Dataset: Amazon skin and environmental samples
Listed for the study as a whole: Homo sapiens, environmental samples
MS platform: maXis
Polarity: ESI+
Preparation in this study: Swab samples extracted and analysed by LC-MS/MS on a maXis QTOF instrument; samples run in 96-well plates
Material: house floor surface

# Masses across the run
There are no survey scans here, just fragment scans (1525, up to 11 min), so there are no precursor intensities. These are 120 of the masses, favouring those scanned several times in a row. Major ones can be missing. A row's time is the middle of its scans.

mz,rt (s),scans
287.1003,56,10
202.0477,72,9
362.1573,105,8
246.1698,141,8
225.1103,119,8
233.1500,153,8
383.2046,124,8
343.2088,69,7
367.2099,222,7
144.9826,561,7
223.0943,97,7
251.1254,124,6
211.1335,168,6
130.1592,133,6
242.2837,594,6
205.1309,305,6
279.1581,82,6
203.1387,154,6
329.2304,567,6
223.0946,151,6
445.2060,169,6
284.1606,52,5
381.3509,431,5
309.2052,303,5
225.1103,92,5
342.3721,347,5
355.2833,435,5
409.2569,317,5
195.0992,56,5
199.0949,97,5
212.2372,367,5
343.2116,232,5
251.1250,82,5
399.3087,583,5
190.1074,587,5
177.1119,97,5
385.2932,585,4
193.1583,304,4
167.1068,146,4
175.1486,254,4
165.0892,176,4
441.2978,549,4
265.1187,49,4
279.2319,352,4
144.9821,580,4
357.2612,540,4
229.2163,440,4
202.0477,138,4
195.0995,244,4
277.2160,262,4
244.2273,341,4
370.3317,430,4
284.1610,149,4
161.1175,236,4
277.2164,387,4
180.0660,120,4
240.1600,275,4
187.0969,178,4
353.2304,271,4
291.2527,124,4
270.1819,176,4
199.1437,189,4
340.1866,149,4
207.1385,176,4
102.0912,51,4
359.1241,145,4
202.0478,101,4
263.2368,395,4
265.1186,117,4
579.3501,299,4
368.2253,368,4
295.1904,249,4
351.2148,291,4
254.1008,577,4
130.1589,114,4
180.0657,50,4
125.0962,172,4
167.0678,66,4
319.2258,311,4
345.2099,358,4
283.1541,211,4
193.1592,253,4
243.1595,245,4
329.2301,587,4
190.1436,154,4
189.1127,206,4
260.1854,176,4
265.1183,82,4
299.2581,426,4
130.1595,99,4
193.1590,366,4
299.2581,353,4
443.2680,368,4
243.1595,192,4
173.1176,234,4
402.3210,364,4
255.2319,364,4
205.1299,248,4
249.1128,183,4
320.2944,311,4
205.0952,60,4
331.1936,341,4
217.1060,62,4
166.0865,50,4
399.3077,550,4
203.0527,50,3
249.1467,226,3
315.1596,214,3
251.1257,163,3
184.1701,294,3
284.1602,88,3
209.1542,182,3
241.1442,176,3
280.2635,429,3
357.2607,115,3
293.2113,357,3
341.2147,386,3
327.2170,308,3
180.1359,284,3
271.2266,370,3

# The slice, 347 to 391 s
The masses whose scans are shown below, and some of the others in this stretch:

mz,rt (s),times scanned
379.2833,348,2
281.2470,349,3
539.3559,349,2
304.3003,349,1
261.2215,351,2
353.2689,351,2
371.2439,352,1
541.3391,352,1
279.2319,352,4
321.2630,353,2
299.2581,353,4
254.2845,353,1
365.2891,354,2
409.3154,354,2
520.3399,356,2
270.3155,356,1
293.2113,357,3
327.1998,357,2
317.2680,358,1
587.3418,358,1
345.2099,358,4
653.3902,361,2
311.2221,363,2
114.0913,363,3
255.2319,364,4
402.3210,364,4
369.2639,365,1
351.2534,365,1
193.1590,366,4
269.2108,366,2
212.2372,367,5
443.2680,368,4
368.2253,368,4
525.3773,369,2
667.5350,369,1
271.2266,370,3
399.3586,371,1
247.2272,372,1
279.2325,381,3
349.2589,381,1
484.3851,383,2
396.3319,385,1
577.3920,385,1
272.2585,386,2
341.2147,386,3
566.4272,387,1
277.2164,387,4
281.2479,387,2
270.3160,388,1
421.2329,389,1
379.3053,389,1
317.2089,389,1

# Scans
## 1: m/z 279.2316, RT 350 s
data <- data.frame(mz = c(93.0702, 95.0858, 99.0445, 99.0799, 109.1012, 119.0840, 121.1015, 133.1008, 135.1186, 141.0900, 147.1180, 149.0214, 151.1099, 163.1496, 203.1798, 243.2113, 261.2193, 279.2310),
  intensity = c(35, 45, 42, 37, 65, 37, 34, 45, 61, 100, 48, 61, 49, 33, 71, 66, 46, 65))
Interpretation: Composition C18H31O2+; not identified further.
Assigned peaks:
279.2310: precursor
243.2113: C18H27+ (loss of 2 H2O)
203.1798: C15H23+ (loss of C3H8O2)
141.0900: C8H13O2+
133.1008: C10H13+
121.1015: C9H13+
109.1012: C8H13+
99.0799: C6H11O+
99.0445: C5H7O2+
95.0858: C7H11+
93.0702: C7H9+

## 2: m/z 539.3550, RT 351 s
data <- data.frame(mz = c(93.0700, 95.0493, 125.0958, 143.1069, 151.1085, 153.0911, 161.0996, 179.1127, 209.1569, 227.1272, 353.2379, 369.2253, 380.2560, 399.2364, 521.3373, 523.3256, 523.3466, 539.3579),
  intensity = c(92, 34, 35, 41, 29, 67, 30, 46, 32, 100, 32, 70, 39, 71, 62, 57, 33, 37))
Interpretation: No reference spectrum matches. No confident formula. By mass alone: 93.0700 C7H9+.

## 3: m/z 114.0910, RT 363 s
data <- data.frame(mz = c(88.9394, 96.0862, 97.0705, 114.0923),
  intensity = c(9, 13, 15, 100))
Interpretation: Composition C6H12NO+; not identified further. A better scan would help confirm this.

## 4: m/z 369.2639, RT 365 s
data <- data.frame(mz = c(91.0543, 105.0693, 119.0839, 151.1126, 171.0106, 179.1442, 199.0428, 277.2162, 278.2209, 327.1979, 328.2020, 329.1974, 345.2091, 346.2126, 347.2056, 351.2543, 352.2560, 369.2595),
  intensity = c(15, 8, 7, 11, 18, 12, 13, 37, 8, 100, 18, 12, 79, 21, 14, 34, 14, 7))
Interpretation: Ion formula probably C21H37O5+. A better scan would help confirm this. Some main peaks are unassigned, so the spectrum may be mixed.

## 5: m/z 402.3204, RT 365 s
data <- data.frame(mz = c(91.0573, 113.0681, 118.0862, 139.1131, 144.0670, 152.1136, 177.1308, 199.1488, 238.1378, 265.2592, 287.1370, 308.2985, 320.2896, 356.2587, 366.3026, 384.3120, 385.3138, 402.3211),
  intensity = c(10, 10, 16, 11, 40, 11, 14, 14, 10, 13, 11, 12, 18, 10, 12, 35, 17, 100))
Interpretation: Ion formula probably C22H44NO5+. A better scan would help confirm this.

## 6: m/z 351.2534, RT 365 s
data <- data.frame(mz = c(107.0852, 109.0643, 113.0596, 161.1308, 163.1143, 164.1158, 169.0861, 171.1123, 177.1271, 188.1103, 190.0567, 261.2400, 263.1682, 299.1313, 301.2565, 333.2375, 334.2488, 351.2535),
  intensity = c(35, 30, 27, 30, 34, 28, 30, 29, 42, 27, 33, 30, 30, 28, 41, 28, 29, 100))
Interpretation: Composition C21H35O4+; not identified further. Some main peaks are unassigned, so the spectrum may be mixed.

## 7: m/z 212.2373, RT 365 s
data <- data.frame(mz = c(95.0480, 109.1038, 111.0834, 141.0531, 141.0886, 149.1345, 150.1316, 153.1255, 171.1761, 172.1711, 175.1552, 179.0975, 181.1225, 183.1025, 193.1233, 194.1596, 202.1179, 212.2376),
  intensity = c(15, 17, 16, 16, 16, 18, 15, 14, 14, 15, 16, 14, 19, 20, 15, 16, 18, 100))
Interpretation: Ion formula probably C14H30N+. May be an in-source fragment. Some main peaks are unassigned, so the spectrum may be mixed.

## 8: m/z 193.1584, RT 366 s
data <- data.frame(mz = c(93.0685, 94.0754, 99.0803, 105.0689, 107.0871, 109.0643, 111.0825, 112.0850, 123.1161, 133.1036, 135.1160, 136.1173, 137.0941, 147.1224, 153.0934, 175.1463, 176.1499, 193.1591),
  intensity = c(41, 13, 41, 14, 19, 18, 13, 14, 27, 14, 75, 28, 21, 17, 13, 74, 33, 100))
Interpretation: Composition C13H21O+; not identified further.

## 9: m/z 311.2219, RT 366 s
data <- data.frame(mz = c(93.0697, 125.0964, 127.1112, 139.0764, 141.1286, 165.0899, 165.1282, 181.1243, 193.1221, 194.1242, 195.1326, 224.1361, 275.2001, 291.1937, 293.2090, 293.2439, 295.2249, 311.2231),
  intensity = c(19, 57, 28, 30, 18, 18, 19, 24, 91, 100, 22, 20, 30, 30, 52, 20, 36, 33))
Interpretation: Likely formula C18H30O4 ([M+H]+, ion C18H31O4+).

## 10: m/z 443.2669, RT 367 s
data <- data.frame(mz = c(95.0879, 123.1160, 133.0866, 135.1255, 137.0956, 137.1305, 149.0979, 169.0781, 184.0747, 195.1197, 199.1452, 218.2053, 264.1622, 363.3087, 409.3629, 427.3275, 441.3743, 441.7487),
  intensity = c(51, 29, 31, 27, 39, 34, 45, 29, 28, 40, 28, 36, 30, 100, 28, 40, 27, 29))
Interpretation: Ion formula probably C20H43O8S+. A better scan would help confirm this.

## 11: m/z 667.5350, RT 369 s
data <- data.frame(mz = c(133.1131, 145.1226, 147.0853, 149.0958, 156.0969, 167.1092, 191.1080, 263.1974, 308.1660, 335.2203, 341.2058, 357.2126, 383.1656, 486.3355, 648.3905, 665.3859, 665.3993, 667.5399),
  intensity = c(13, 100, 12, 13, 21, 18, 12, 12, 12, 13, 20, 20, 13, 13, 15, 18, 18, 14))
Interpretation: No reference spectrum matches. No confident formula. By mass alone: 145.1226 C8H17O2+.

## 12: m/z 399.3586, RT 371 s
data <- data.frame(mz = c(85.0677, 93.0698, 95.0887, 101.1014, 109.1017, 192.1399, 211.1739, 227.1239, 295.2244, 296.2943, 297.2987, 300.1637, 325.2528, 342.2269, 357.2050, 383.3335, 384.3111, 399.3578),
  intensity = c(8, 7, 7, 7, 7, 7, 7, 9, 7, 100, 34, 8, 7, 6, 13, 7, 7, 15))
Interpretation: Likely formula C23H46N2O3 ([M+H]+, ion C23H47N2O3+).
Candidates for C23H46N2O3 [M+H]+, with the chance of each:
pendecamaine, CCCCCCCCCCCCCCCC(=O)NCCC[N+](C)(C)CC(=O)[O-]: 0.50
something else: 0.50
Assigned peaks:
399.3578: precursor
296.2943: C19H38NO+
109.1017: C8H13+
93.0698: C7H9+

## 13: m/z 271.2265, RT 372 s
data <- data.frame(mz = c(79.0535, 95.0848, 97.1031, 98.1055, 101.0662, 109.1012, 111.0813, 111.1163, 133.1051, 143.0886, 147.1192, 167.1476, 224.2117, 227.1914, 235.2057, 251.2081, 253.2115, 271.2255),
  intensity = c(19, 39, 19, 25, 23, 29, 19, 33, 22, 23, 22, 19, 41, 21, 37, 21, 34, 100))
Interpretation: Composition C16H31O3+; not identified further.

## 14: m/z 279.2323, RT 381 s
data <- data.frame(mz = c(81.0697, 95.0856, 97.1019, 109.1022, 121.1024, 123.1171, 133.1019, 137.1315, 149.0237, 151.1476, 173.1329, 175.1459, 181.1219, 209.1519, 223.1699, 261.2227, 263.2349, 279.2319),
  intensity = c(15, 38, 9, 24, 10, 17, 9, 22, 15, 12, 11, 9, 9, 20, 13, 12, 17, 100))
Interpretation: Composition C18H31O2+; not identified further.
Assigned peaks:
279.2319: precursor
261.2227: C18H29O+ (loss of H2O)
223.1699: C14H23O2+ (loss of C4H8)
181.1219: C11H17O2+ (loss of C7H14)
151.1476: C11H19+
137.1315: C10H17+
133.1019: C10H13+
123.1171: C9H15+
109.1022: C8H13+
97.1019: C7H13+
95.0856: C7H11+
81.0697: C6H9+

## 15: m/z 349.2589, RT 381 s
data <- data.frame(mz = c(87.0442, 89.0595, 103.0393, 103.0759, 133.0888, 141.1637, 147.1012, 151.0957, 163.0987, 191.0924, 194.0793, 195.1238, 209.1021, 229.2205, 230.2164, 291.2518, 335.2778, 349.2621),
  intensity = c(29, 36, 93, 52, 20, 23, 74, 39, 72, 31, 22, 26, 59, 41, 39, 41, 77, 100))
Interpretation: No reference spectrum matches. No confident formula. By mass alone: 141.1637 C10H21+, 103.0759 C5H11O2+, 103.0393 C4H7O3+, 89.0595 C4H9O2+, 87.0442 C4H7O2+.

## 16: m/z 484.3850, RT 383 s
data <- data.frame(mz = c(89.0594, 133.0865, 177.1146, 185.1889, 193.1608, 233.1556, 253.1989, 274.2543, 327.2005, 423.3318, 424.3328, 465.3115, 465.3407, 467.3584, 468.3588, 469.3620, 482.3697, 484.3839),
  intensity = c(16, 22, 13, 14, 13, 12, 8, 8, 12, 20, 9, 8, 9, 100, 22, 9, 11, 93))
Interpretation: Ion formula probably C24H54NO8+. A better scan would help confirm this.
Candidates for C24H50O8 [M+NH4]+, with the chance of each:
CCCCCCCCCCOCCOCCOCCOCCOCCOCCOCCO: 0.24
CCCCCCCCCCC(O)COCCOCCOCCOCCOCCOCCO: 0.04
something else: 0.72
Assigned peaks:
484.3839: precursor
467.3584: C24H51O8+ (loss of NH3)
423.3318: C22H47O7+ (loss of C2H7NO)
327.2005: C14H31O8+
185.1889: C12H25O+
177.1146: C11H15NO+•
133.0865: C6H13O3+
89.0594: C4H9O2+

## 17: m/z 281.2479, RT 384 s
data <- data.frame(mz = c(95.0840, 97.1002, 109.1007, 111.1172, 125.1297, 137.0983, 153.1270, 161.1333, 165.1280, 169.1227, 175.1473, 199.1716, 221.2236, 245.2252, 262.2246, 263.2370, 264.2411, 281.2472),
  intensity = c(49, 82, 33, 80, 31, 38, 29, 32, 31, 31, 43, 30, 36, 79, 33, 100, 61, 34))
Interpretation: Composition C18H33O2+; not identified further. A better scan would help confirm this.

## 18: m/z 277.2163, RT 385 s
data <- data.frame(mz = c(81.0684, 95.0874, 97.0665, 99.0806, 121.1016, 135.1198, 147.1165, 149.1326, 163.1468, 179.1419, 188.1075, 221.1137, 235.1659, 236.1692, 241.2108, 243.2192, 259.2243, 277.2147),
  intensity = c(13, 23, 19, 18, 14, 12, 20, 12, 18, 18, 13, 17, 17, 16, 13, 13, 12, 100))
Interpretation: Ion formula probably C18H29O2+.

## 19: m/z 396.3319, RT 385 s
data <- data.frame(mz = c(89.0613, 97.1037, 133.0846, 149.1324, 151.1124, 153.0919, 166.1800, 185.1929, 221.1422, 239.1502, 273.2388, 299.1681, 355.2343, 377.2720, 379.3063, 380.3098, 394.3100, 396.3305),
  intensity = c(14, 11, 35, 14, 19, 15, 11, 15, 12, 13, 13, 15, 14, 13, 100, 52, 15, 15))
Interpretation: Ion formula probably C20H46NO6+. A better scan would help confirm this.

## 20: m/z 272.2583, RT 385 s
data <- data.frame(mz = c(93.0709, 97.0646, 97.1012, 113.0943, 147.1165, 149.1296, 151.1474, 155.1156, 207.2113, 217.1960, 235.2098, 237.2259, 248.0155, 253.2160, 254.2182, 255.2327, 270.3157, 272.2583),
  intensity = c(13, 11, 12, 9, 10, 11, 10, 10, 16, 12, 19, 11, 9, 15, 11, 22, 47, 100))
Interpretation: Ion formula probably C16H34NO2+.

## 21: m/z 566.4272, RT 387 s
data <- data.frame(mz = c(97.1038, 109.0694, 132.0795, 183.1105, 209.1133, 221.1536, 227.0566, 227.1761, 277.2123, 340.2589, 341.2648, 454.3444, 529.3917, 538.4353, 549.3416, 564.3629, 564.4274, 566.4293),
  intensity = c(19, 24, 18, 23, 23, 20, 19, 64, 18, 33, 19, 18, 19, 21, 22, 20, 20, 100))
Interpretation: Likely formula C30H55N5O5 ([M+H]+, ion C30H56N5O5+). A better scan would help confirm this.
Candidates for C30H55N5O5 [M+H]+, with the chance of each:
CC(C)CC1NC(=O)C(CC(C)C)NC(=O)C(CC(C)C)NC(=O)C(CC(C)C)NC(=O)C(CC(C)C)NC1=O: 0.15
Viscumamide, CCC(C)C1NC(=O)C(CC(C)C)NC(=O)C(C(C)CC)NC(=O)C(CC(C)C)NC(=O)C(CC(C)C)NC1=O: 0.11
Clavatustide C, CCC(C)C1NC(=O)C(CC(C)C)NC(=O)C(CC(C)C)NC(=O)C(CC(C)C)NC(=O)C(C(C)CC)NC1=O: 0.06
Cyclo-(L-Ile-Leu-Leu-Leu-Leu), CCC(C)C1NC(=O)C(CC(C)C)NC(=O)C(CC(C)C)NC(=O)C(CC(C)C)NC(=O)C(CC(C)C)NC1=O: 0.05
something else: 0.63
Assigned peaks:
566.4293: precursor
538.4353: C29H56N5O4+ (loss of CO)
454.3444: C28H44N3O2+
340.2589: C18H34N3O3+
277.2123: C13H29N2O4+
227.1761: C12H23N2O2+
227.0566: C11H7N4O2+
221.1536: C14H21O2+
209.1133: C7H17N2O5+
183.1105: C7H13N5O+•

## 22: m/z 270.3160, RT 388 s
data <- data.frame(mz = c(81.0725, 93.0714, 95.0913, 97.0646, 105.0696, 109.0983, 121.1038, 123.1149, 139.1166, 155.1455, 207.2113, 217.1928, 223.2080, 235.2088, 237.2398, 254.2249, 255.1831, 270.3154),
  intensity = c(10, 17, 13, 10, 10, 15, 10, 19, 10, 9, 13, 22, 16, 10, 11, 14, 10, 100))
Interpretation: Ion formula probably C18H40N+. Some main peaks are unassigned, so the spectrum may be mixed.

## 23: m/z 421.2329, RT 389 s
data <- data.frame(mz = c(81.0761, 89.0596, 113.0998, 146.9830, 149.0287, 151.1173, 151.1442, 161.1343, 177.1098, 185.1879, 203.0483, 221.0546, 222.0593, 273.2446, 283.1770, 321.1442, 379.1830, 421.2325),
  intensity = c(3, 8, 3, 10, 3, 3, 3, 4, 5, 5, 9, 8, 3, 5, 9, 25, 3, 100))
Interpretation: Tentatively Tri(butoxyethyl)phosphate, CCCCOCCOP(=O)(OCCOCCCC)OCCOCCCC (C18H39O7P, [M+Na]+).

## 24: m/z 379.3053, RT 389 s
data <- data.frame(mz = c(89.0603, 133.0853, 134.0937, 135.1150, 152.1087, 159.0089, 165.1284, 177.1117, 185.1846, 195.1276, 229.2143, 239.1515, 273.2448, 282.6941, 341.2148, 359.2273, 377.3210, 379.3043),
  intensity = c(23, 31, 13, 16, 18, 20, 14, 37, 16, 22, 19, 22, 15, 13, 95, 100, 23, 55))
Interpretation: Ion formula probably C20H43O6+. A better scan would help confirm this. Some main peaks are unassigned, so the spectrum may be mixed.

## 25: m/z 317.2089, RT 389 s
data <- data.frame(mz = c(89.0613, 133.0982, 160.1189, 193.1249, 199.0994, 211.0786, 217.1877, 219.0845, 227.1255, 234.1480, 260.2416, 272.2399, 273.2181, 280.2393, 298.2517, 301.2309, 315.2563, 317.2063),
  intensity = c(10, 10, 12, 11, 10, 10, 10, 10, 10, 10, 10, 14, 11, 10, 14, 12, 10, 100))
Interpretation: Ion formula probably C18H30NaO3+. Another ion of the same compound would help confirm this.

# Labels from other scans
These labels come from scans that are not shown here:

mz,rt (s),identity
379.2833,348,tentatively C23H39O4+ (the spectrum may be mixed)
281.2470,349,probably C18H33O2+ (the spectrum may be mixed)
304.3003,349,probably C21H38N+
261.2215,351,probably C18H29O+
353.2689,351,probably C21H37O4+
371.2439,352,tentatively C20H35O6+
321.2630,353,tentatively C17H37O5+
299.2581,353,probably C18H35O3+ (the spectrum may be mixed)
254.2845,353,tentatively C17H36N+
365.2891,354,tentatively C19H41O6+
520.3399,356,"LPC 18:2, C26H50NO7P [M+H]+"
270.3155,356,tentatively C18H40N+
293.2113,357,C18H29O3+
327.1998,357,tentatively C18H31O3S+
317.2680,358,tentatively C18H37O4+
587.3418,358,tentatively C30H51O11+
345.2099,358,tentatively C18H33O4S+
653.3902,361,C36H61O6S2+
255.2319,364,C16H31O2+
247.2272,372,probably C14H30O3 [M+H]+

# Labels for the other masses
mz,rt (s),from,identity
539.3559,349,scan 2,not assigned
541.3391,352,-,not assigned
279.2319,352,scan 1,C18H31O2+
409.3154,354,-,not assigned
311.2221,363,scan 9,probably C18H30O4 [M+H]+
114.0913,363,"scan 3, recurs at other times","probably C6H12NO+ (perhaps background, or a peak's tail)"
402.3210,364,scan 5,tentatively C22H44NO5+
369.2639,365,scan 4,tentatively C21H37O5+ (the spectrum may be mixed)
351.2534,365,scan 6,probably C21H35O4+ (the spectrum may be mixed)
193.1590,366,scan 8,probably C13H21O+
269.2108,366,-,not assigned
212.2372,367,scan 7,tentatively C14H30N+ (the spectrum may be mixed)
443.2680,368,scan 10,tentatively C20H43O8S+
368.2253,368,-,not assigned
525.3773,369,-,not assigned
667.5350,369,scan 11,not assigned
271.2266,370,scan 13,probably C16H31O3+
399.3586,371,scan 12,probably C23H46N2O3 [M+H]+
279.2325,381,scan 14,C18H31O2+
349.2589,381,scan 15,not assigned
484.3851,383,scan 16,tentatively C24H54NO8+
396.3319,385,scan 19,tentatively C20H46NO6+
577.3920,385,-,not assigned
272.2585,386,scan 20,tentatively C16H34NO2+
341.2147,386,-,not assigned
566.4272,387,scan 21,probably C30H55N5O5 [M+H]+
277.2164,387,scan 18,tentatively C18H29O2+
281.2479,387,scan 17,probably C18H33O2+
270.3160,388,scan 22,tentatively C18H40N+ (the spectrum may be mixed)
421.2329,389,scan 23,"tentatively Tri(butoxyethyl)phosphate, C18H39O7P [M+Na]+, usually a lab contaminant"
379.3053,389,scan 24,tentatively C20H43O6+ (the spectrum may be mixed)
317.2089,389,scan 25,tentatively C18H30NaO3+